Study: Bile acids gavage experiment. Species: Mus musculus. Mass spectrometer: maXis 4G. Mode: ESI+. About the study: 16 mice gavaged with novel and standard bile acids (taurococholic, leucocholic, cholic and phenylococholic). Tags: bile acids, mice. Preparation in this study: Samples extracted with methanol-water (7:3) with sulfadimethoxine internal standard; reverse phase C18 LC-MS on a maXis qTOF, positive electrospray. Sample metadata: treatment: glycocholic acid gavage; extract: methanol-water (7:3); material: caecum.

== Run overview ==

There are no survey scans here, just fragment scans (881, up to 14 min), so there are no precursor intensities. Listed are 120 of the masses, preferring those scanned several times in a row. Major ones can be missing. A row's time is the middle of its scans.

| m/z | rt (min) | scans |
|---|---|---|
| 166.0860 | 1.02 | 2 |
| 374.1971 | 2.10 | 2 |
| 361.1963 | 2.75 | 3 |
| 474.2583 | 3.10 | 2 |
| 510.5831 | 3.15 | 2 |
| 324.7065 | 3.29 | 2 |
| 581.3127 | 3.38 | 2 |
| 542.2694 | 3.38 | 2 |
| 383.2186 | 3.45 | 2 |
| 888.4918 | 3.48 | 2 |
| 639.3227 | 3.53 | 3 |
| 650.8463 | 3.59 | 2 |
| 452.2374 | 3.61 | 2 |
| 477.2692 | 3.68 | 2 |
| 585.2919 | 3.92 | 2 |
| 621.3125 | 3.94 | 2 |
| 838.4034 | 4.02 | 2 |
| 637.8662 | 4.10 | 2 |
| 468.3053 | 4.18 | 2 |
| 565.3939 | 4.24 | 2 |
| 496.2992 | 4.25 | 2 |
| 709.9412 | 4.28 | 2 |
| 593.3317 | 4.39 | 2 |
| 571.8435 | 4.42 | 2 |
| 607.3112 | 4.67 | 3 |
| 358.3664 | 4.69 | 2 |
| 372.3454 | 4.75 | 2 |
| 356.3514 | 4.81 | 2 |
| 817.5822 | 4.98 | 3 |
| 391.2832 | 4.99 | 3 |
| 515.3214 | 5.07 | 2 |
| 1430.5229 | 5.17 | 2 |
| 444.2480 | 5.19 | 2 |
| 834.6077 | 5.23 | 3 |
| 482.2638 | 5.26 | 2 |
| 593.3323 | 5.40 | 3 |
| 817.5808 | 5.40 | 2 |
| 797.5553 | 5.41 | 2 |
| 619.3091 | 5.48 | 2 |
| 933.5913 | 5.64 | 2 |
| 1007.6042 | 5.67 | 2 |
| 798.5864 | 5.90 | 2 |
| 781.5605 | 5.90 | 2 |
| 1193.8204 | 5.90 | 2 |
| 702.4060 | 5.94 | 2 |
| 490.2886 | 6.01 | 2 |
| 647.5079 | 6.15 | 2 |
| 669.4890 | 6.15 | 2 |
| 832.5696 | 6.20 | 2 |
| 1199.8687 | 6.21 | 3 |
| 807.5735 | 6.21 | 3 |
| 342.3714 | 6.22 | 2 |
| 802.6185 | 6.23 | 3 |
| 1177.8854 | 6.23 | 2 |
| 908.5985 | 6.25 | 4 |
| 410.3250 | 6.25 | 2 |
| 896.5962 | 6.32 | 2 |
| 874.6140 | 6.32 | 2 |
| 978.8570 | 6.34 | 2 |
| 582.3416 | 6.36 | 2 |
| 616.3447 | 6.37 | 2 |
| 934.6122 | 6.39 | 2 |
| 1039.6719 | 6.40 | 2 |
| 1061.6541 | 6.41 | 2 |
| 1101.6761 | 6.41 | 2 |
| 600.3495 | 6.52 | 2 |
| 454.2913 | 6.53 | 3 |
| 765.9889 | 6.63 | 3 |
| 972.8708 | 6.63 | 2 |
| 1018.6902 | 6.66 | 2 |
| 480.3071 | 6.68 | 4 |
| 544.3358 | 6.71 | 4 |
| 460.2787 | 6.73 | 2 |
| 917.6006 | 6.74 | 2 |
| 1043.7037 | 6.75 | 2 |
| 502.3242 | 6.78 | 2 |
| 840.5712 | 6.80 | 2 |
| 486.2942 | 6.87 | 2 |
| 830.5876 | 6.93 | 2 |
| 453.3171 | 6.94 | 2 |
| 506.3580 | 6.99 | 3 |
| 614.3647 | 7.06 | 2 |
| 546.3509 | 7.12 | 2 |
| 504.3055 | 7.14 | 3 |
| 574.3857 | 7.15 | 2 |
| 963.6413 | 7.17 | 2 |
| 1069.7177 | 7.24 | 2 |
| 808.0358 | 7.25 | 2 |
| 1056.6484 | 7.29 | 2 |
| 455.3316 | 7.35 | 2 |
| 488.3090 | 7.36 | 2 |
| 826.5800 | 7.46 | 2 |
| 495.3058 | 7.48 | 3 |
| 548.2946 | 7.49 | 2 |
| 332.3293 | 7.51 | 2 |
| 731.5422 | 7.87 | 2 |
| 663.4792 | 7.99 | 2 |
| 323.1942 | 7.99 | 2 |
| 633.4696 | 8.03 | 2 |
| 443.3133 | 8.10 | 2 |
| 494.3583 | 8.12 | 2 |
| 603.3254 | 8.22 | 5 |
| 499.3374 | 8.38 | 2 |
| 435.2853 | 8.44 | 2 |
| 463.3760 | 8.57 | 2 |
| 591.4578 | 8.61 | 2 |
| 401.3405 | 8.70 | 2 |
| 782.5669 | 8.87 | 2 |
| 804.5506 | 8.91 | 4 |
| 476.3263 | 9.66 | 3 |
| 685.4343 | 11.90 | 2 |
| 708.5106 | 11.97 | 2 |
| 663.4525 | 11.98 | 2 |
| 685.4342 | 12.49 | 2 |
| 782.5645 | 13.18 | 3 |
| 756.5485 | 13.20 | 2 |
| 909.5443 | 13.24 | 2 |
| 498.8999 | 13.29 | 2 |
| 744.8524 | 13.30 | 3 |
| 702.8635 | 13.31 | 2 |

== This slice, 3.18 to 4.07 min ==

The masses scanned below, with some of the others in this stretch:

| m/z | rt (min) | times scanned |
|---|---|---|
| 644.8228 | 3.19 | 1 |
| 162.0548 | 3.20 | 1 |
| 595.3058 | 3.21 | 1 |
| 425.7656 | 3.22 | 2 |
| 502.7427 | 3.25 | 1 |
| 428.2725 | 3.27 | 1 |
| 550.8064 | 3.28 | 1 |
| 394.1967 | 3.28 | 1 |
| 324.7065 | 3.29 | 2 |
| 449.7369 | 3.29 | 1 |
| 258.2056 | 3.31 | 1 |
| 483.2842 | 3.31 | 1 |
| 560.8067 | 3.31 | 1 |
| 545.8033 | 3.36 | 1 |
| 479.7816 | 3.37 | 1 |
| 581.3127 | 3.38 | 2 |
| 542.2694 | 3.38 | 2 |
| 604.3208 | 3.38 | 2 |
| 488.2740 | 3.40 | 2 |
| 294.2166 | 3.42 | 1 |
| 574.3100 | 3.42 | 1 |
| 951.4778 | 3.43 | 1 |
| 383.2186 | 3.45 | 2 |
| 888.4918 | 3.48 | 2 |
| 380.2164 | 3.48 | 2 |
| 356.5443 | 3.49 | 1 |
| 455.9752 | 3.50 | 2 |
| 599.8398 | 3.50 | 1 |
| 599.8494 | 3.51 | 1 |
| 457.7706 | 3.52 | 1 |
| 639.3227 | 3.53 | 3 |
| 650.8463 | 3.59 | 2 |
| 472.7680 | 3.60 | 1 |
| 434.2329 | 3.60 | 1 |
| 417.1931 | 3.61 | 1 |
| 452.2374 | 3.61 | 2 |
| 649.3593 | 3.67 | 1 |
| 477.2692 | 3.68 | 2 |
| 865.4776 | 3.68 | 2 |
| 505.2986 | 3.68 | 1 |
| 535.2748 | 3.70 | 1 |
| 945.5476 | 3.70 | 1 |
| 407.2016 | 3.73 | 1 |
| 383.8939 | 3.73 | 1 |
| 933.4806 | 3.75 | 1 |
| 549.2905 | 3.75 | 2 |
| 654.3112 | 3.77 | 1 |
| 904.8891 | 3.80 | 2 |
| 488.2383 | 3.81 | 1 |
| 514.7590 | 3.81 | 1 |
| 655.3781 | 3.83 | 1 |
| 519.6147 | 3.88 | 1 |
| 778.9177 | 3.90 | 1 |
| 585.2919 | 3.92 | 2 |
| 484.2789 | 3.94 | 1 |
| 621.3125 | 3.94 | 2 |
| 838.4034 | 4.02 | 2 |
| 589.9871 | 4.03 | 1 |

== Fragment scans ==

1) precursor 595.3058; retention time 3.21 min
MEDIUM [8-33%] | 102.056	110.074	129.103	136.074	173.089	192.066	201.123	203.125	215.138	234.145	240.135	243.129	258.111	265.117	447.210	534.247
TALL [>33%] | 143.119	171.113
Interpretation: Low-mass fragments fit 143.119 C7H15N2O+, 129.103 C6H13N2O+, 102.056 C4H8NO2+.

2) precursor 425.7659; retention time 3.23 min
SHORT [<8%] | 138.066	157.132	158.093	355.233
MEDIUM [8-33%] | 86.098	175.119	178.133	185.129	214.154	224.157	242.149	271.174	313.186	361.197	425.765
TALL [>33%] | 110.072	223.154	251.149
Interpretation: Low-mass fragments fit 138.066 C6H8N3O+, 86.098 C5H12N+.

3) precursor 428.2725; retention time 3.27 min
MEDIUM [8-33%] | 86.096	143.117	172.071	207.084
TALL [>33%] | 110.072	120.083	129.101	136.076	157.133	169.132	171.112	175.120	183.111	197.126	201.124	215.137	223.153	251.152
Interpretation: Low-mass fragments fit 136.076 C8H10NO+, 86.096 C5H12N+. Commonly read as 136.076 (tyrosine immonium), 86.096 (leucine or isoleucine immonium), though other structures fit.

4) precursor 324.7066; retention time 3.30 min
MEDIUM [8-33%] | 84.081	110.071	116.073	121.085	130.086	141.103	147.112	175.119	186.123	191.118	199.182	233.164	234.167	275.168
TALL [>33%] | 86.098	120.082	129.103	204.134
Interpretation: Low-mass fragments fit 120.082 C8H10N+, 110.071 C5H8N3+, 84.081 C5H10N+. Commonly read as 120.082 (phenylalanine immonium), 84.081 (lysine or pipecolate immonium), though other structures fit.

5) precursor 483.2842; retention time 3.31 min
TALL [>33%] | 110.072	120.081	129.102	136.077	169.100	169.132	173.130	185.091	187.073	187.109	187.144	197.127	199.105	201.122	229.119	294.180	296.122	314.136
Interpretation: Low-mass fragments fit 136.077 C8H10NO+, 120.081 C8H10N+. Commonly read as 136.077 (tyrosine immonium), 120.081 (phenylalanine immonium), though other structures fit.

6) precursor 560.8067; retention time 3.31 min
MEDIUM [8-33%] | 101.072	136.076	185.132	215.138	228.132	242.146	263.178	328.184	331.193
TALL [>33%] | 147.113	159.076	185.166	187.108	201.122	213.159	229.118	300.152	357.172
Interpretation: No annotation.

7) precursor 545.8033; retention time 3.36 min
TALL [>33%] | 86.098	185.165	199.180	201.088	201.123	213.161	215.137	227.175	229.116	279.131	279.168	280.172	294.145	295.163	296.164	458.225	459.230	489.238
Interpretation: Unknown.

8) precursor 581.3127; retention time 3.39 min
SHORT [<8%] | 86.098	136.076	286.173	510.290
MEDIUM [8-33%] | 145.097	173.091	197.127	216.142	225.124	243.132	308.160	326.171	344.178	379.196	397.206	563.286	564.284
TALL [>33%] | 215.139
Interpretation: Low-mass fragments fit 145.097 C6H13N2O2+.

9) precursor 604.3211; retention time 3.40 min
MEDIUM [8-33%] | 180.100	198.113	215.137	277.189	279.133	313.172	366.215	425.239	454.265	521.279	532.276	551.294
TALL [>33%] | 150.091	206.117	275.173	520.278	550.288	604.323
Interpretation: Ranked ion formulas (unconfirmed): C31H46N3O9+, score 0.11.

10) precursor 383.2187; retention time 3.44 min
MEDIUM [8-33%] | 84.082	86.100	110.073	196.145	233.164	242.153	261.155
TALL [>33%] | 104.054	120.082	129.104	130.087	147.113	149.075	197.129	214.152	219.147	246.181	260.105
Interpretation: Low-mass fragments fit 130.087 C6H12NO2+, 120.082 C8H10N+, 84.082 C5H10N+. Commonly read as 120.082 (phenylalanine immonium), 84.082 (lysine or pipecolate immonium), though other structures fit.

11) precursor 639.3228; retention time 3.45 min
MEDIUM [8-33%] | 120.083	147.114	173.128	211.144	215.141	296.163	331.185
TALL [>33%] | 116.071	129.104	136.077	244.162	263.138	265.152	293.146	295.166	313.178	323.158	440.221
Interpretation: Tentative composition C30H47N4O11+. This scan alone may not settle the call. Confidence 0.69.
Peak assignments: 116.071 C5H10NO2+; 147.114 C6H15N2O2+; 173.128 C8H17N2O2+; 211.144 C11H19N2O2+; 215.141 C10H19N2O3+; 263.138 C14H19N2O3+; 293.146 C10H21N4O6+; 295.166 C15H23N2O4+; 313.178 C15H25N2O5+; 331.185 C15H27N2O6+; 440.221 C26H32O6+•
Structure candidates for C30H46N4O11 [M+H]+, most likely first: CC(C)CC(NC(=O)C(NCC(=O)C(O)C(O)C(O)CO)C(C)O)C(=O)NC(Cc1ccccc1)C(=O)N1CCCC1C(=O)O (in silico) 0.07; CCC(C)C(NC(=O)C(NCC(=O)C(O)C(O)C(O)CO)C(C)O)C(=O)NC(Cc1ccccc1)C(=O)N1CCCC1C(=O)O (in silico) 0.04; other 0.89

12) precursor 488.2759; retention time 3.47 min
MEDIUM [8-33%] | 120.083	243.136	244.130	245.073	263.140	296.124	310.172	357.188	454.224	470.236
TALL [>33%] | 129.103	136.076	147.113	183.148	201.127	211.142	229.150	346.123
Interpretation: Tentative composition C26H38N3O6+. This scan alone may not settle the call. Confidence 0.70.
Peak assignments: 129.103 C6H13N2O+; 136.076 C8H10NO+; 147.113 C6H15N2O2+; 201.127 C14H17O+; 243.136 C11H19N2O4+; 244.130 C10H18N3O4+; 263.140 C14H19N2O3+; 296.124 C13H18N3O5+; 310.172 C24H22+•; 357.188 C25H25O2+

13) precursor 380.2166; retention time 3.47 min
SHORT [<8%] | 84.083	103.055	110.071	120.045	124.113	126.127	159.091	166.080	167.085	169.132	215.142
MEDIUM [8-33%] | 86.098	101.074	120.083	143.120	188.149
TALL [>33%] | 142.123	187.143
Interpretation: Ion C19H30N3O5+, likely [M+H]+ of C19H29N3O5; structure open. Confidence 0.89. Class: Polypeptides.
Peak assignments: 142.123 C8H16NO+; 187.143 C9H19N2O2+
Structure candidates for C19H29N3O5 [M+H]+, most likely first: Thr-Leu-Phe, CC(C)CC(NC(=O)C(N)C(C)O)C(=O)NC(Cc1ccccc1)C(=O)O 0.12; Thr-Ile-Phe, CCC(C)C(NC(=O)C(N)C(C)O)C(=O)NC(Cc1ccccc1)C(=O)O 0.11; other 0.77

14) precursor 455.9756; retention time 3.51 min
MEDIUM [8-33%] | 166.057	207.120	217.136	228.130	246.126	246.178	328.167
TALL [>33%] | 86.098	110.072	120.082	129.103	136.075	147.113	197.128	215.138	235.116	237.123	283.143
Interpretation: Low-mass fragments fit 147.113 C6H15N2O2+, 120.082 C8H10N+. Commonly read as 120.082 (phenylalanine immonium), though other structures fit.

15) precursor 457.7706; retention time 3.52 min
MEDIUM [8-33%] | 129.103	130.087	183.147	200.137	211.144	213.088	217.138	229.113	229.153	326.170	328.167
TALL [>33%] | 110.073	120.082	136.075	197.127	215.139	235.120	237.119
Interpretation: Low-mass fragments fit 130.087 C6H12NO2+, 129.103 C6H13N2O+, 120.082 C8H10N+. Commonly read as 120.082 (phenylalanine immonium), though other structures fit.

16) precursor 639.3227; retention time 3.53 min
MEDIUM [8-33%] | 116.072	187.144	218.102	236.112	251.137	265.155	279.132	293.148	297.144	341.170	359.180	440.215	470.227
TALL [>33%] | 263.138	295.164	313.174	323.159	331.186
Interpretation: Tentative composition C30H47N4O11+. Confidence 0.64.
Peak assignments: 116.072 C5H10NO2+; 187.144 C9H19N2O2+; 218.102 C9H16NO5+; 236.112 C9H18NO6+; 265.155 C14H21N2O3+; 295.164 C15H23N2O4+; 297.144 C14H21N2O5+; 313.174 C15H25N2O5+; 323.159 C16H23N2O5+; 331.186 C15H27N2O6+; 341.170 C16H25N2O6+; 440.215 C18H34NO11+; 470.227 C22H34N2O9+•
Structure candidates for C30H46N4O11 [M+H]+, most likely first: CC(C)CC(NC(=O)C(NCC(=O)C(O)C(O)C(O)CO)C(C)O)C(=O)NC(Cc1ccccc1)C(=O)N1CCCC1C(=O)O (in silico) 0.14; other 0.86

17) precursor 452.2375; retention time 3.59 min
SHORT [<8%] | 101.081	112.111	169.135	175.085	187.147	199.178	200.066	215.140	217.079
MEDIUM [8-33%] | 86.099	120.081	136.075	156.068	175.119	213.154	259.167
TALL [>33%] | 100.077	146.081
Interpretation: Tentative composition C22H34N3O7+. This scan alone may not settle the call. Confidence 0.84.
Peak assignments: 100.077 C5H10NO+; 120.081 C8H10N+; 136.075 C8H10NO+; 146.081 C6H12NO3+; 156.068 C10H8N2+•; 200.066 C7H10N3O4+; 215.140 C10H19N2O3+; 259.167 C12H23N2O4+

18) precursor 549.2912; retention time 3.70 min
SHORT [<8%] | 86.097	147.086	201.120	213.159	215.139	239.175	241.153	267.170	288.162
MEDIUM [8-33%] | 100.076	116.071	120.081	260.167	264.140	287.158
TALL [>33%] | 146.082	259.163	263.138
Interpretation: Tentative composition C27H41N4O8+. Confidence 0.63.
Peak assignments: 86.097 C5H12N+; 100.076 C5H10NO+; 116.071 C5H10NO2+; 120.081 C8H10N+; 146.082 C6H12NO3+; 215.139 C10H19N2O3+; 239.175 C13H23N2O2+; 267.170 C14H23N2O3+; 287.158 C8H23N4O7+

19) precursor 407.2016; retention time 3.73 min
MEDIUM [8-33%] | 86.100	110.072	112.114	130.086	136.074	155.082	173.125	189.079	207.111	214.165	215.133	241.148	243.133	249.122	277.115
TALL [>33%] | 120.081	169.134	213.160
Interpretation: Low-mass fragments fit 120.081 C8H10N+. Commonly read as 120.081 (phenylalanine immonium), though other structures fit. Ranked ion formulas (unconfirmed): C17H31N2O9+, score 0.12.

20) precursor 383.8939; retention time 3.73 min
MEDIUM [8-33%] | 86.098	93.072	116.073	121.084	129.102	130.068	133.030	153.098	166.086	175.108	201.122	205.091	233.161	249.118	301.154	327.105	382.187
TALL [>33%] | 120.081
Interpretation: Low-mass fragments fit 120.081 C8H10N+. Commonly read as 120.081 (phenylalanine immonium), though other structures fit.

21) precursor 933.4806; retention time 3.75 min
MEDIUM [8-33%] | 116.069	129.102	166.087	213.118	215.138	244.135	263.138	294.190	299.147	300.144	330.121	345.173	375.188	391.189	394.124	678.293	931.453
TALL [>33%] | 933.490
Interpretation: Tentative composition C46H65N10O11+. Another ion of the same compound would help confirm this. Confidence 0.61.
Peak assignments: 129.102 C6H13N2O+; 166.087 C9H12NO2+; 244.135 C15H18NO2+; 933.490 precursor

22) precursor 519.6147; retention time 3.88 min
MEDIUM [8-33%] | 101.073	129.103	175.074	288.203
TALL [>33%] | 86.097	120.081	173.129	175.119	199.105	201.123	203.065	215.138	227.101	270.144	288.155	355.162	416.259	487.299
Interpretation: Low-mass fragments fit 120.081 C8H10N+, 86.097 C5H12N+. Commonly read as 120.081 (phenylalanine immonium), 86.097 (leucine or isoleucine immonium), though other structures fit.

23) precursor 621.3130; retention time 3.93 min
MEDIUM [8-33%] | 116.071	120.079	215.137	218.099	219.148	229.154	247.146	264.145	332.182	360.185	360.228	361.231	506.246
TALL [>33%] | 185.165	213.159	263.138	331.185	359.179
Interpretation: Ion C30H45N4O10+, likely [M+H]+ of C30H44N4O10; structure open. This scan alone may not settle the call. Confidence 0.81.
Peak assignments: 116.071 C5H10NO2+; 185.165 C10H21N2O+; 213.159 C11H21N2O2+; 229.154 C11H21N2O3+; 247.146 C14H19N2O2+; 264.145 C11H22NO6+; 332.182 C14H26N3O6+; 360.228 C20H30N3O3+

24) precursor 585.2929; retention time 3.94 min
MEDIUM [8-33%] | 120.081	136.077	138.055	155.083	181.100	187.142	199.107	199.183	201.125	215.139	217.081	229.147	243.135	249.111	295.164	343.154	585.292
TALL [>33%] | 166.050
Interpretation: Low-mass fragments fit 136.077 C8H10NO+, 120.081 C8H10N+. Commonly read as 136.077 (tyrosine immonium), 120.081 (phenylalanine immonium), though other structures fit.

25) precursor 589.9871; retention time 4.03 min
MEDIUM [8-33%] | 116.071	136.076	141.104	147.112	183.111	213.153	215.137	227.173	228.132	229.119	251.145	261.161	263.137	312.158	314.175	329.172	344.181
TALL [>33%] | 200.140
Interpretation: Low-mass fragments fit 116.071 C5H10NO2+.

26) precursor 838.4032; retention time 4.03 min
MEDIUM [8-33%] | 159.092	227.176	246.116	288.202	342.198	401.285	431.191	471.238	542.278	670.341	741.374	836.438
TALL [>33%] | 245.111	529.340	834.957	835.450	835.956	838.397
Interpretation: Tentative composition C46H56N5O10+. Another ion of the same compound would help confirm this. Confidence 0.56.
Peak assignments: 159.092 C10H11N2+; 227.176 C12H23N2O2+; 245.111 C8H15N5O4+•; 288.202 C12H26N5O3+; 401.285 C29H37O+; 741.374 C43H53N2O9+; 838.397 precursor

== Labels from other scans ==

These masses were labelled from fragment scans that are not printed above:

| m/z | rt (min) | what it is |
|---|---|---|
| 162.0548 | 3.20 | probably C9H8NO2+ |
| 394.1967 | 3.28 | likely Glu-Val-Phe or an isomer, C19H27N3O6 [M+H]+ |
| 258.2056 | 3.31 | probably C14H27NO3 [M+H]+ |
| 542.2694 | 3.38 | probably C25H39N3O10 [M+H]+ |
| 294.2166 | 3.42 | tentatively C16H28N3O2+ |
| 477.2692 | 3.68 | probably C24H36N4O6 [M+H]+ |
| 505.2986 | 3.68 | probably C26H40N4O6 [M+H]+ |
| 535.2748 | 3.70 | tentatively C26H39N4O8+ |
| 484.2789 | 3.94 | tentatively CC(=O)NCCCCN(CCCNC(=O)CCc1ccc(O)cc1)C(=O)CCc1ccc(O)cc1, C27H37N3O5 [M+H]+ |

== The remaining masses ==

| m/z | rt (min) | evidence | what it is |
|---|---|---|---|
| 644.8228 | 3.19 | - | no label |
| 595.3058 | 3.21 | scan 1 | no label |
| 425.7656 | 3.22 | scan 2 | no label |
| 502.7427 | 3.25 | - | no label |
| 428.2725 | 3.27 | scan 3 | no label |
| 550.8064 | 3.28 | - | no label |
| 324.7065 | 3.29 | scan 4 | no label |
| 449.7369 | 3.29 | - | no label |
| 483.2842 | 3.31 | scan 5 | no label |
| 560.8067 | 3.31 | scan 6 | no label |
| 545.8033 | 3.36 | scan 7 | no label |
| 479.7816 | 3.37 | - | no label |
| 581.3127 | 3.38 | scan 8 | no label |
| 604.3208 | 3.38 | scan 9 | no label |
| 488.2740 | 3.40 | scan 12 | tentatively C26H38N3O6+ |
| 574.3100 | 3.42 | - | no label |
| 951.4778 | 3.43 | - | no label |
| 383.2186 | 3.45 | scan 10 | no label |
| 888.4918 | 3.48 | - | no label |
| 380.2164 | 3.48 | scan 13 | probably C19H29N3O5 [M+H]+ |
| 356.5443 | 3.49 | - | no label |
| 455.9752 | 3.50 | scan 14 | no label |
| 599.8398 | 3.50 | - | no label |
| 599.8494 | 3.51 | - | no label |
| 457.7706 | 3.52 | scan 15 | no label |
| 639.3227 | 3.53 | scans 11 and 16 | tentatively C30H47N4O11+ |
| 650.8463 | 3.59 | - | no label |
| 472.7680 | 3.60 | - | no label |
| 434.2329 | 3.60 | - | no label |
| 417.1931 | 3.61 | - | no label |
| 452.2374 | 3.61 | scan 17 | tentatively C22H34N3O7+ |
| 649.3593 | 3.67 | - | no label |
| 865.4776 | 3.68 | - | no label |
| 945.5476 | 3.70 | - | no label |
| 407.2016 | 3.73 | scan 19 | no label |
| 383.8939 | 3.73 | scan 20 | no label |
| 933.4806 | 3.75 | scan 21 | tentatively C46H65N10O11+ |
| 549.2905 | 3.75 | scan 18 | tentatively C27H41N4O8+ |
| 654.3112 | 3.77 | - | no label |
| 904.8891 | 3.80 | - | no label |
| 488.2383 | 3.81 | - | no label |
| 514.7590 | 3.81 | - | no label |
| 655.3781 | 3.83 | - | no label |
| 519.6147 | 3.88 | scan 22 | no label |
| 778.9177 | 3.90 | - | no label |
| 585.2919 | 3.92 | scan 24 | no label |
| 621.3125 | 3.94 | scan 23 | probably C30H44N4O10 [M+H]+ |
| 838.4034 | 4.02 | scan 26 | tentatively C46H56N5O10+ |
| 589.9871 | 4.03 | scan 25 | no label |